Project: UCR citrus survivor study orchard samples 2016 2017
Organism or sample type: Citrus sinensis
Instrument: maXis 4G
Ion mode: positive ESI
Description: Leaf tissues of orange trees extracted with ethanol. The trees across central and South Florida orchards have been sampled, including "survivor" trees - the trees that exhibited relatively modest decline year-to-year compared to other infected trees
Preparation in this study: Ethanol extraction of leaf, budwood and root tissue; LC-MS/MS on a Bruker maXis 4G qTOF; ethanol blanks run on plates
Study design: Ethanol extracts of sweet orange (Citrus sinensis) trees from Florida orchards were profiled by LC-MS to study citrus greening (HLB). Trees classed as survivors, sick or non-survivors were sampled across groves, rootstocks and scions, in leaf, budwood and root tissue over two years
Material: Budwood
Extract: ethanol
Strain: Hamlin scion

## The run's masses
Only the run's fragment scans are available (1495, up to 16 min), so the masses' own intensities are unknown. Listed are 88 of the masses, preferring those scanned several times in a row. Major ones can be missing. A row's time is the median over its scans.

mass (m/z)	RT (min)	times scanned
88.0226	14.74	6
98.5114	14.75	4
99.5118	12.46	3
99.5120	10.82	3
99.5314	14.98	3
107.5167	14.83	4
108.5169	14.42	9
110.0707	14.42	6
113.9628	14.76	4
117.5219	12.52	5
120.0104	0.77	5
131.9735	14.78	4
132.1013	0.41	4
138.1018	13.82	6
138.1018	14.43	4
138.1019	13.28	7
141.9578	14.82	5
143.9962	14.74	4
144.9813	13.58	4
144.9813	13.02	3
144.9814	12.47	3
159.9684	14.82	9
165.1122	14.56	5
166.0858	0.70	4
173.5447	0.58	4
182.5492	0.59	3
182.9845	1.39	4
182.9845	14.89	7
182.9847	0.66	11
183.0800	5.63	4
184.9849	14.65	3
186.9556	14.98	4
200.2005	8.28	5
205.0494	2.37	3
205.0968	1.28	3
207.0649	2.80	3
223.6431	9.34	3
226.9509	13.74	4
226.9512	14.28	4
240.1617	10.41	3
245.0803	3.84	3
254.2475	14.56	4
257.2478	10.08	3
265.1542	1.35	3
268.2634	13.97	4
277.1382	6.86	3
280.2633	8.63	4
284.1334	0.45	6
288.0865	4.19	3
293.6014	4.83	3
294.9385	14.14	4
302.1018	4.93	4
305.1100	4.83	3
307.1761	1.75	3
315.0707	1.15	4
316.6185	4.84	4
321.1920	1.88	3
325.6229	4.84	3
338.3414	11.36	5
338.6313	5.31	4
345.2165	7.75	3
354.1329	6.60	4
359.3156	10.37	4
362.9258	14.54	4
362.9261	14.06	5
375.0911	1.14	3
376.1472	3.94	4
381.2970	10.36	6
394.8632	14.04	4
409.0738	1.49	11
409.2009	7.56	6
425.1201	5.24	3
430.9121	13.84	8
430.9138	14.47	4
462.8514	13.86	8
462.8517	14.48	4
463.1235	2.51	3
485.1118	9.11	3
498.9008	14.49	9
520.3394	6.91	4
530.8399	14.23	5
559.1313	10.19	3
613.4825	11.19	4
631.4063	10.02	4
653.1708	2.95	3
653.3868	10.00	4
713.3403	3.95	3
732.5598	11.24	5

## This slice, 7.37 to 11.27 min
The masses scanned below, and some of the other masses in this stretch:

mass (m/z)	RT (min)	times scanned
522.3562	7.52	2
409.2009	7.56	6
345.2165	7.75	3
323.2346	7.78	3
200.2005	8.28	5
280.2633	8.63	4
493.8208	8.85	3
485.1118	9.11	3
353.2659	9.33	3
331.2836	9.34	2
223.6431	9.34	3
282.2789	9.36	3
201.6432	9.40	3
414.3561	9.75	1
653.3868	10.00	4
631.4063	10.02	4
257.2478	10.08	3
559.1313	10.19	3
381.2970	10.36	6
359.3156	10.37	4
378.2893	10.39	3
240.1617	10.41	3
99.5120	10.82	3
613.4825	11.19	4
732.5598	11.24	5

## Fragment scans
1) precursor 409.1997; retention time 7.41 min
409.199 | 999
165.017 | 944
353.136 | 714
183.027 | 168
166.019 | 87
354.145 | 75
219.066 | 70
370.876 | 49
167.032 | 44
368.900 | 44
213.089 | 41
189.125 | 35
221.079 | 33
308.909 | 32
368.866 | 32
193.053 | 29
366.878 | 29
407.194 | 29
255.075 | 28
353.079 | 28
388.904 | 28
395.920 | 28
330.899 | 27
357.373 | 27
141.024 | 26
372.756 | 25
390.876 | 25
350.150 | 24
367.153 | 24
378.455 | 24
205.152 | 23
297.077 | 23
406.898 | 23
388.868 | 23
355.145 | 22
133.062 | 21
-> Ion C25H29O5+, likely [M+H]+ of C25H28O5; structure open. Likely class: Flavonoids.
Ranked candidates for C25H28O5 [M+H]+:
CC(C)=CCc1cc(C2COc3cc(O)c(CC=C(C)C)c(O)c3C2=O)ccc1O, p=0.15
Euchrenone a16, CC(C)=CCc1c(O)cc(O)c2c1OC(c1ccc3c(c1)CCC(C)(C)O3)CC2=O, p=0.07
Euchrestaflavanone A, CC(C)=CCc1cc(C2CC(=O)c3c(O)cc(O)c(CC=C(C)C)c3O2)ccc1O, p=0.07
not listed, p=0.71
Fragment ions:
165.017 C8H5O4+
167.032 C8H7O4+
183.027 C8H7O5+
213.089 C14H13O2+ loss of C11H16O3
219.066 C12H11O4+ loss of C13H18O
353.136 C21H21O5+ loss of C4H8

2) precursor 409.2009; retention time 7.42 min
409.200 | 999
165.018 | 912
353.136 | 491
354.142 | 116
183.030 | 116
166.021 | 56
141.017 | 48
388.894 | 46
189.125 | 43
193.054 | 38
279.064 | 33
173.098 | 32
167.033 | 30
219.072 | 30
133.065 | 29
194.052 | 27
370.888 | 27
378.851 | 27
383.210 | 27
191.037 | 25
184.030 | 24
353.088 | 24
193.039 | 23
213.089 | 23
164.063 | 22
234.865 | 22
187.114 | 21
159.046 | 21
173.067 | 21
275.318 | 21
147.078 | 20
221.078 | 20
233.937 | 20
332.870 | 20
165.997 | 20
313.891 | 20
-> Ion C25H29O5+, likely [M+H]+ of C25H28O5; structure open. Likely class: Flavonoids.
Ranked candidates for C25H28O5 [M+H]+:
CC(C)=CCc1cc(C2COc3cc(O)c(CC=C(C)C)c(O)c3C2=O)ccc1O, p=0.15
Euchrenone a16, CC(C)=CCc1c(O)cc(O)c2c1OC(c1ccc3c(c1)CCC(C)(C)O3)CC2=O, p=0.07
Euchrestaflavanone A, CC(C)=CCc1cc(C2CC(=O)c3c(O)cc(O)c(CC=C(C)C)c3O2)ccc1O, p=0.07
not listed, p=0.71
Fragment ions:
141.017 C6H5O4+
165.018 C8H5O4+
183.030 C8H7O5+
353.136 C21H21O5+ loss of C4H8
409.200 C25H29O5+ (precursor)

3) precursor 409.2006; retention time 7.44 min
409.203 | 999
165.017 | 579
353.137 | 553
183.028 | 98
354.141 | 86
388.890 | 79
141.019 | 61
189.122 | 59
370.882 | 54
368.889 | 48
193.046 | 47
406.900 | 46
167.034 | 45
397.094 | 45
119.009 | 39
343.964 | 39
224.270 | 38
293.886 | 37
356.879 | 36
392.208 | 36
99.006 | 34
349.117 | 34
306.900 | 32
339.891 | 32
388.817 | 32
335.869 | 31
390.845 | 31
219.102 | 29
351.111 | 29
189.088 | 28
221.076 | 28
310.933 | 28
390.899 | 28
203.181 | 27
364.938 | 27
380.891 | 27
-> Ion C25H29O5+, likely [M+H]+ of C25H28O5; structure open. Likely class: Flavonoids.
Ranked candidates for C25H28O5 [M+H]+:
Euchrestaflavanone A, CC(C)=CCc1cc(C2CC(=O)c3c(O)cc(O)c(CC=C(C)C)c3O2)ccc1O, p=0.08
Sophoraflavanone a, CC(C)=CCCC(C)=CCc1c(O)cc(O)c2c1OC(c1ccc(O)cc1)CC2=O, p=0.05
Macarangaflavanone B, CC(C)=CCc1cc(C2CC(=O)c3c(cc(O)c(CC=C(C)C)c3O)O2)ccc1O, p=0.03
not listed, p=0.84
Fragment ions:
141.019 C6H5O4+
165.017 C8H5O4+
167.034 C8H7O4+
183.028 C8H7O5+
219.102 C13H15O3+ loss of C12H14O2
353.137 C21H21O5+ loss of C4H8
409.203 C25H29O5+ (precursor)

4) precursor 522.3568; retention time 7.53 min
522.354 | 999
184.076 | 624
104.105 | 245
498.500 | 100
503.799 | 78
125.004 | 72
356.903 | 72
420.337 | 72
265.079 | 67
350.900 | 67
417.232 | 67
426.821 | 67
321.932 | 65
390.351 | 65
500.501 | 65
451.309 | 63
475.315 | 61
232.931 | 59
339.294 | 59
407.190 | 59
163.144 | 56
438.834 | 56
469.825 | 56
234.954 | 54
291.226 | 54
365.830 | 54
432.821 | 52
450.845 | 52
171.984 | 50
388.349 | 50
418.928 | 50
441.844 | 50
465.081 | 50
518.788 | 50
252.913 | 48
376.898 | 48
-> Ion formula C26H53NO7P+; adduct and structure open. Likely class: Glycerophospholipids.
Fragment ions:
184.076 C12H10NO+
475.315 C25H48O6P+ loss of CH5NO
522.354 C26H53NO7P+ (precursor)

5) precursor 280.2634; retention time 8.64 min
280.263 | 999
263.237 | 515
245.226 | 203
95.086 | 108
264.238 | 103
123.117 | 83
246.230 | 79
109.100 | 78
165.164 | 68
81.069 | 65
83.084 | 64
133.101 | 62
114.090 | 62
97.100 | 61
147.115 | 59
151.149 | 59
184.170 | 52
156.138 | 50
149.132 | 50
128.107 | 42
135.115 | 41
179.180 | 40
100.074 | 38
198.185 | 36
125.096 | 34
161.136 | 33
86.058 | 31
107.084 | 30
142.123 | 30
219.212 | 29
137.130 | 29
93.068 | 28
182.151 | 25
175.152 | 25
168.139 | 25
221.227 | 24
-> Ion formula C18H34NO+; adduct and structure open.
Fragment ions:
81.069 C6H9+ loss of C12H25NO
83.084 C6H11+ loss of C12H23NO
86.058 C4H8NO+ loss of C14H26
93.068 C7H9+ loss of C11H25NO
95.086 C7H11+ loss of C11H23NO
97.100 C7H13+ loss of C11H21NO
100.074 C5H10NO+ loss of C13H24
107.084 C8H11+ loss of C10H23NO
109.100 C8H13+ loss of C10H21NO
114.090 C6H12NO+ loss of C12H22
123.117 C9H15+ loss of C9H19NO
125.096 C8H13O+ loss of C10H21N
128.107 C7H14NO+ loss of C11H20
133.101 C10H13+
135.115 C10H15+ loss of C8H19NO
142.123 C8H16NO+ loss of C10H18
147.115 C11H15+
149.132 C11H17+ loss of C7H17NO
151.149 C11H19+ loss of C7H15NO
156.138 C9H18NO+ loss of C9H16
165.164 C12H21+ loss of C6H13NO
168.139 C10H18NO+ loss of C8H16
179.180 C13H23+ loss of C5H11NO
184.170 C11H22NO+ loss of C7H12
198.185 C12H24NO+ loss of C6H10
219.212 C16H27+ loss of C2H7NO
221.227 C16H29+ loss of C2H5NO
245.226 C18H29+ loss of H2O + NH3
263.237 C18H31O+ loss of NH3
280.263 C18H34NO+ (precursor)

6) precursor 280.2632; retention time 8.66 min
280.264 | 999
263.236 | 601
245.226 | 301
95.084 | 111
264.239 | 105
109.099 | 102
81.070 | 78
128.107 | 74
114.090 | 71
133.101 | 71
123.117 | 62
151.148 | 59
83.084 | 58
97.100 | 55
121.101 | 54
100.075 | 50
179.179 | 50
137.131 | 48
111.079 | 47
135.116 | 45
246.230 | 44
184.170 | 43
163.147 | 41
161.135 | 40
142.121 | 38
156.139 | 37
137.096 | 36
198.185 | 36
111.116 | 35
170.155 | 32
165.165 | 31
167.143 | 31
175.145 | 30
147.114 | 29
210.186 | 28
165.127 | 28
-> Ion formula C18H34NO+; adduct and structure open.
Fragment ions:
81.070 C6H9+ loss of C12H25NO
95.084 C7H11+ loss of C11H23NO
97.100 C7H13+ loss of C11H21NO
100.075 C5H10NO+ loss of C13H24
111.079 C7H11O+ loss of C11H23N
111.116 C8H15+ loss of C10H19NO
114.090 C6H12NO+ loss of C12H22
121.101 C9H13+ loss of C9H21NO
123.117 C9H15+ loss of C9H19NO
128.107 C7H14NO+ loss of C11H20
133.101 C10H13+
135.116 C10H15+ loss of C8H19NO
137.096 C9H13O+ loss of C9H21N
137.131 C10H17+ loss of C8H17NO
151.148 C11H19+ loss of C7H15NO
156.139 C9H18NO+ loss of C9H16
163.147 C12H19+ loss of C6H15NO
165.127 C11H17O+ loss of C7H17N
165.165 C12H21+ loss of C6H13NO
167.143 C11H19O+ loss of C7H15N
179.179 C13H23+ loss of C5H11NO
184.170 C11H22NO+ loss of C7H12
198.185 C12H24NO+ loss of C6H10
210.186 C13H24NO+ loss of C5H10
245.226 C18H29+ loss of H2O + NH3
263.236 C18H31O+ loss of NH3
280.264 C18H34NO+ (precursor)

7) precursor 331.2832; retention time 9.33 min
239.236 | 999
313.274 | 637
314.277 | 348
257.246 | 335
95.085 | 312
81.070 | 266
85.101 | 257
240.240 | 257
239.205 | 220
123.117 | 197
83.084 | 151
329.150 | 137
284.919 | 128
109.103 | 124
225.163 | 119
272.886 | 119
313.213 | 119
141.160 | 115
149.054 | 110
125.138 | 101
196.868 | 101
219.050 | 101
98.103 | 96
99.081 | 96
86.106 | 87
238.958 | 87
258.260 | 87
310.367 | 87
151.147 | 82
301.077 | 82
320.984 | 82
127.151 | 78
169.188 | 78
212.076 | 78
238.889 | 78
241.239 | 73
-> Ion formula C19H39O4+; adduct and structure open.
Fragment ions:
81.070 C6H9+
83.084 C6H11+
85.101 C6H13+
95.085 C7H11+
99.081 C6H11O+
123.117 C9H15+
151.147 C11H19+
239.236 C16H31O+ loss of C3H8O3
257.246 C16H33O2+ loss of C3H6O2
313.274 C19H37O3+ loss of H2O

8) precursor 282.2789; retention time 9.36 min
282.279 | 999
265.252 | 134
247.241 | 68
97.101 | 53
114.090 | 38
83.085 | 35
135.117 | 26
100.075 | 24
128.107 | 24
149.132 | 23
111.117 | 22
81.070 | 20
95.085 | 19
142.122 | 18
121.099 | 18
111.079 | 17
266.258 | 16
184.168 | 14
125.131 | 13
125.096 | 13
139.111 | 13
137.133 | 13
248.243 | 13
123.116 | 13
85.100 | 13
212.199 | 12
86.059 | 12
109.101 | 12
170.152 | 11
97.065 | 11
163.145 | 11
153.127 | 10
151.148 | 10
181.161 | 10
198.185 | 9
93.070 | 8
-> Ion formula C18H36NO+; adduct and structure open. Likely class: Fatty Acyls.
Fragment ions:
81.070 C6H9+
83.085 C6H11+ loss of C12H25NO
85.100 C6H13+ loss of C12H23NO
86.059 C4H8NO+ loss of C14H28
93.070 C7H9+
95.085 C7H11+ loss of C11H25NO
97.065 C6H9O+ loss of C12H27N
97.101 C7H13+ loss of C11H23NO
100.075 C5H10NO+ loss of C13H26
109.101 C8H13+ loss of C10H23NO
111.079 C7H11O+ loss of C11H25N
111.117 C8H15+ loss of C10H21NO
114.090 C6H12NO+ loss of C12H24
123.116 C9H15+ loss of C9H21NO
125.096 C8H13O+ loss of C10H23N
125.131 C9H17+ loss of C9H19NO
128.107 C7H14NO+ loss of C11H22
135.117 C10H15+
137.133 C10H17+ loss of C8H19NO
139.111 C9H15O+ loss of C9H21N
142.122 C8H16NO+ loss of C10H20
149.132 C11H17+
151.148 C11H19+ loss of C7H17NO
153.127 C10H17O+ loss of C8H19N
170.152 C10H20NO+ loss of C8H16
184.168 C11H22NO+ loss of C7H14
198.185 C12H24NO+ loss of C6H12
212.199 C13H26NO+ loss of C5H10
247.241 C18H31+ loss of H2O + NH3
265.252 C18H33O+ loss of NH3
282.279 C18H36NO+ (precursor)

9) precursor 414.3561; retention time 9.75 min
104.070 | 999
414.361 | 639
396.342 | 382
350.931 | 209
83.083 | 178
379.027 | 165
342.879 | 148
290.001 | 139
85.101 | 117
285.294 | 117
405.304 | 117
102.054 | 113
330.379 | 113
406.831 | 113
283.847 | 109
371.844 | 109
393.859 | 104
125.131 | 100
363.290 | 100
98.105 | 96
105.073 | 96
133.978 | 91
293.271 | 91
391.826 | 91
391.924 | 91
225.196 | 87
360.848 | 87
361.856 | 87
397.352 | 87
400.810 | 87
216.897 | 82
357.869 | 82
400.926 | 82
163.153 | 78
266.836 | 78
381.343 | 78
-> Best ion formula, uncertain: C24H48NO4+.

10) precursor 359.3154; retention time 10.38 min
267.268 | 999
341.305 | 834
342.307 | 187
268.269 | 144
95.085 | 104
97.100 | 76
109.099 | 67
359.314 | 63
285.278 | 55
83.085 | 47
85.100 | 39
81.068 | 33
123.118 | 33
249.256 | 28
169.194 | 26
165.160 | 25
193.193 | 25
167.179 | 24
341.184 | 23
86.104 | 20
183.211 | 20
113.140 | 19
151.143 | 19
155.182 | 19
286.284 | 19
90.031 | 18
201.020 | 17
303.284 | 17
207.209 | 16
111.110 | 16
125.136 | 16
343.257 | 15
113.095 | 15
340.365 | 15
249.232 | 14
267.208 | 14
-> Ion formula C21H43O4+; adduct and structure open. Likely class: Glycerolipids.
Fragment ions:
83.085 C6H11+
95.085 C7H11+
97.100 C7H13+
267.268 C18H35O+ loss of C3H8O3
285.278 C18H37O2+ loss of C3H6O2
341.305 C21H41O3+ loss of H2O
359.314 C21H43O4+ (precursor)

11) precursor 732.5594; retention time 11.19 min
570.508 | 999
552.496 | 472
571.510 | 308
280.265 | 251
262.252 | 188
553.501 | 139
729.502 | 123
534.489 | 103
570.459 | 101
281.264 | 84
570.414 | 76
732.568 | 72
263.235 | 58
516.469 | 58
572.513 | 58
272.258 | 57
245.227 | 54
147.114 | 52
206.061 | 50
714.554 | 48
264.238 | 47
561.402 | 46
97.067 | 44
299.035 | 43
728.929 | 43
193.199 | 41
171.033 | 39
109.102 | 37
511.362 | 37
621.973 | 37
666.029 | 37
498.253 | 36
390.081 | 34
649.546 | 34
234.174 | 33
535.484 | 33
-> Ion C40H78NO10+, likely [M+H]+ of C40H77NO10; structure open. Likely class: Sphingolipids.
Fragment ions:
206.061 C14H8NO+
245.227 C18H29+
262.252 C18H32N+
263.235 C18H31O+
272.258 C16H34NO2+
280.265 C18H34NO+
534.489 C34H64NO3+ loss of C6H14O7
552.496 C34H66NO4+ loss of C6H12O6
561.402 C30H57O9+ loss of C10H21NO
570.508 C34H68NO5+ loss of C6H10O5
714.554 C40H76NO9+ loss of H2O
732.568 C40H78NO10+ (precursor)

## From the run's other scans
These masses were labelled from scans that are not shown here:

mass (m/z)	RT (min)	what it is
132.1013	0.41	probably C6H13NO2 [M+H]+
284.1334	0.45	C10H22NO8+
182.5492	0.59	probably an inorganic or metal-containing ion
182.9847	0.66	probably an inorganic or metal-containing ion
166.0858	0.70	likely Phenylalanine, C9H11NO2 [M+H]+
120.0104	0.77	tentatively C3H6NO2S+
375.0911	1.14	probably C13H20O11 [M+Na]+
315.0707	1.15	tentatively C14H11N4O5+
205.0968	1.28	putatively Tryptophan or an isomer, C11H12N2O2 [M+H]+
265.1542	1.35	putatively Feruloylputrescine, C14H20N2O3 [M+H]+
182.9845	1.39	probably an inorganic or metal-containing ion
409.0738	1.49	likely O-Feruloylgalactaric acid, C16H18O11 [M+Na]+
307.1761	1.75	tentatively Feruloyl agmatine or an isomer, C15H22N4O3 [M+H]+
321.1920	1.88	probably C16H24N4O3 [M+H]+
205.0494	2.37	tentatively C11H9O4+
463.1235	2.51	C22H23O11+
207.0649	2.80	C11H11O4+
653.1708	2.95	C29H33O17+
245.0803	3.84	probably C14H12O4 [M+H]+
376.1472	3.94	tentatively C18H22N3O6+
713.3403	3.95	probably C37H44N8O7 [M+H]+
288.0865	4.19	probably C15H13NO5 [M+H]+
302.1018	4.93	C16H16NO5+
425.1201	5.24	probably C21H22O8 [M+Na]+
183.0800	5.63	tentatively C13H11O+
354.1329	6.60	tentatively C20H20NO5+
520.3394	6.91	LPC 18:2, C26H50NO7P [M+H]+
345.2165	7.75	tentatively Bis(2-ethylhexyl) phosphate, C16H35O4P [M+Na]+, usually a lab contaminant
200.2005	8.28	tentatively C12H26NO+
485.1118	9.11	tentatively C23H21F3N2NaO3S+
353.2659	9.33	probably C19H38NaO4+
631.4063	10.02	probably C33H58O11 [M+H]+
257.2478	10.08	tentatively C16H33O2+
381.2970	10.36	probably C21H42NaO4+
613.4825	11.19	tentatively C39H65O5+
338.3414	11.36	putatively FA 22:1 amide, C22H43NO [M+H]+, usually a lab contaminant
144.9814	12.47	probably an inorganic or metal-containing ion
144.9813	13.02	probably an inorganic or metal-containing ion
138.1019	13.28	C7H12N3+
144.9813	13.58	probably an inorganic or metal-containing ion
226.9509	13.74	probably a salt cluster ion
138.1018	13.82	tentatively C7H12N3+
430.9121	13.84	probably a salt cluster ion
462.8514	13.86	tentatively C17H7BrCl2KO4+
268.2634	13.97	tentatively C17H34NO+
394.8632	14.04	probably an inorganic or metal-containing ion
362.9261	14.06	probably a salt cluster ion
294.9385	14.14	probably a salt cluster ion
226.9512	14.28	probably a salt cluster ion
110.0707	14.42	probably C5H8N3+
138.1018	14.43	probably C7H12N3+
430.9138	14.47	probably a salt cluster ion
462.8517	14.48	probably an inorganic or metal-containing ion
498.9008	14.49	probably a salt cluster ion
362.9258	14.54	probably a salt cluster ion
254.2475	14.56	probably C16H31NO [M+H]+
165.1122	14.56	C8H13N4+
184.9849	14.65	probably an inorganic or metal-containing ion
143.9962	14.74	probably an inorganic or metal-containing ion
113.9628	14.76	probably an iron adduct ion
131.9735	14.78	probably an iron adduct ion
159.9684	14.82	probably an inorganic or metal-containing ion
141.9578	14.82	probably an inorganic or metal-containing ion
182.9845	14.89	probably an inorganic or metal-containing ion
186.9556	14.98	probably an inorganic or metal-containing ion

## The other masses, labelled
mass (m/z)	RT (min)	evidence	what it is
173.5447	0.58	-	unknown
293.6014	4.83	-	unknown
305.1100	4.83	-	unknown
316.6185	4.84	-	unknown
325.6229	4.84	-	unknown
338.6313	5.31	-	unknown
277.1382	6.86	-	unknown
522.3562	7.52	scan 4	C26H53NO7P+
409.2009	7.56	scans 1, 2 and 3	probably C25H28O5 [M+H]+
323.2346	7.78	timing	probably [M+H]+ of the molecule that gives 345.2165 (tentatively Bis(2-ethylhexyl) phosphate), usually a lab contaminant
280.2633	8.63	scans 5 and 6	C18H34NO+
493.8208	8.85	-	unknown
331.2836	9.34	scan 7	C19H39O4+
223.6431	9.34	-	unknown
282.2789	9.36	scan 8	C18H36NO+
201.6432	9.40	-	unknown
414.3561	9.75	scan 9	tentatively C24H48NO4+
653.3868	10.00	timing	probably [M+Na]+ of the molecule that gives 631.4063 (C33H58O11)
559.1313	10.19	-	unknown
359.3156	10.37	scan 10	C21H43O4+
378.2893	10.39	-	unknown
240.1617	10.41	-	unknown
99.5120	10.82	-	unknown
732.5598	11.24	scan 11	probably C40H77NO10 [M+H]+
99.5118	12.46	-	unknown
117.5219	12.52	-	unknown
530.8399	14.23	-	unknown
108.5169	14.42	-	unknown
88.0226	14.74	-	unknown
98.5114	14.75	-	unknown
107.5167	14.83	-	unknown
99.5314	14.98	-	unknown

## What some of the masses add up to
- At 7.75 min, 2 masses probably come from one molecule, tentatively Bis(2-ethylhexyl) phosphate (C16H35O4P), usually a lab contaminant: 345.2165 [M+Na]+ and 323.2346 [M+H]+.
- At 10.02 min, 2 masses probably come from one molecule, C33H58O11: 631.4063 [M+H]+ and 653.3868 [M+Na]+.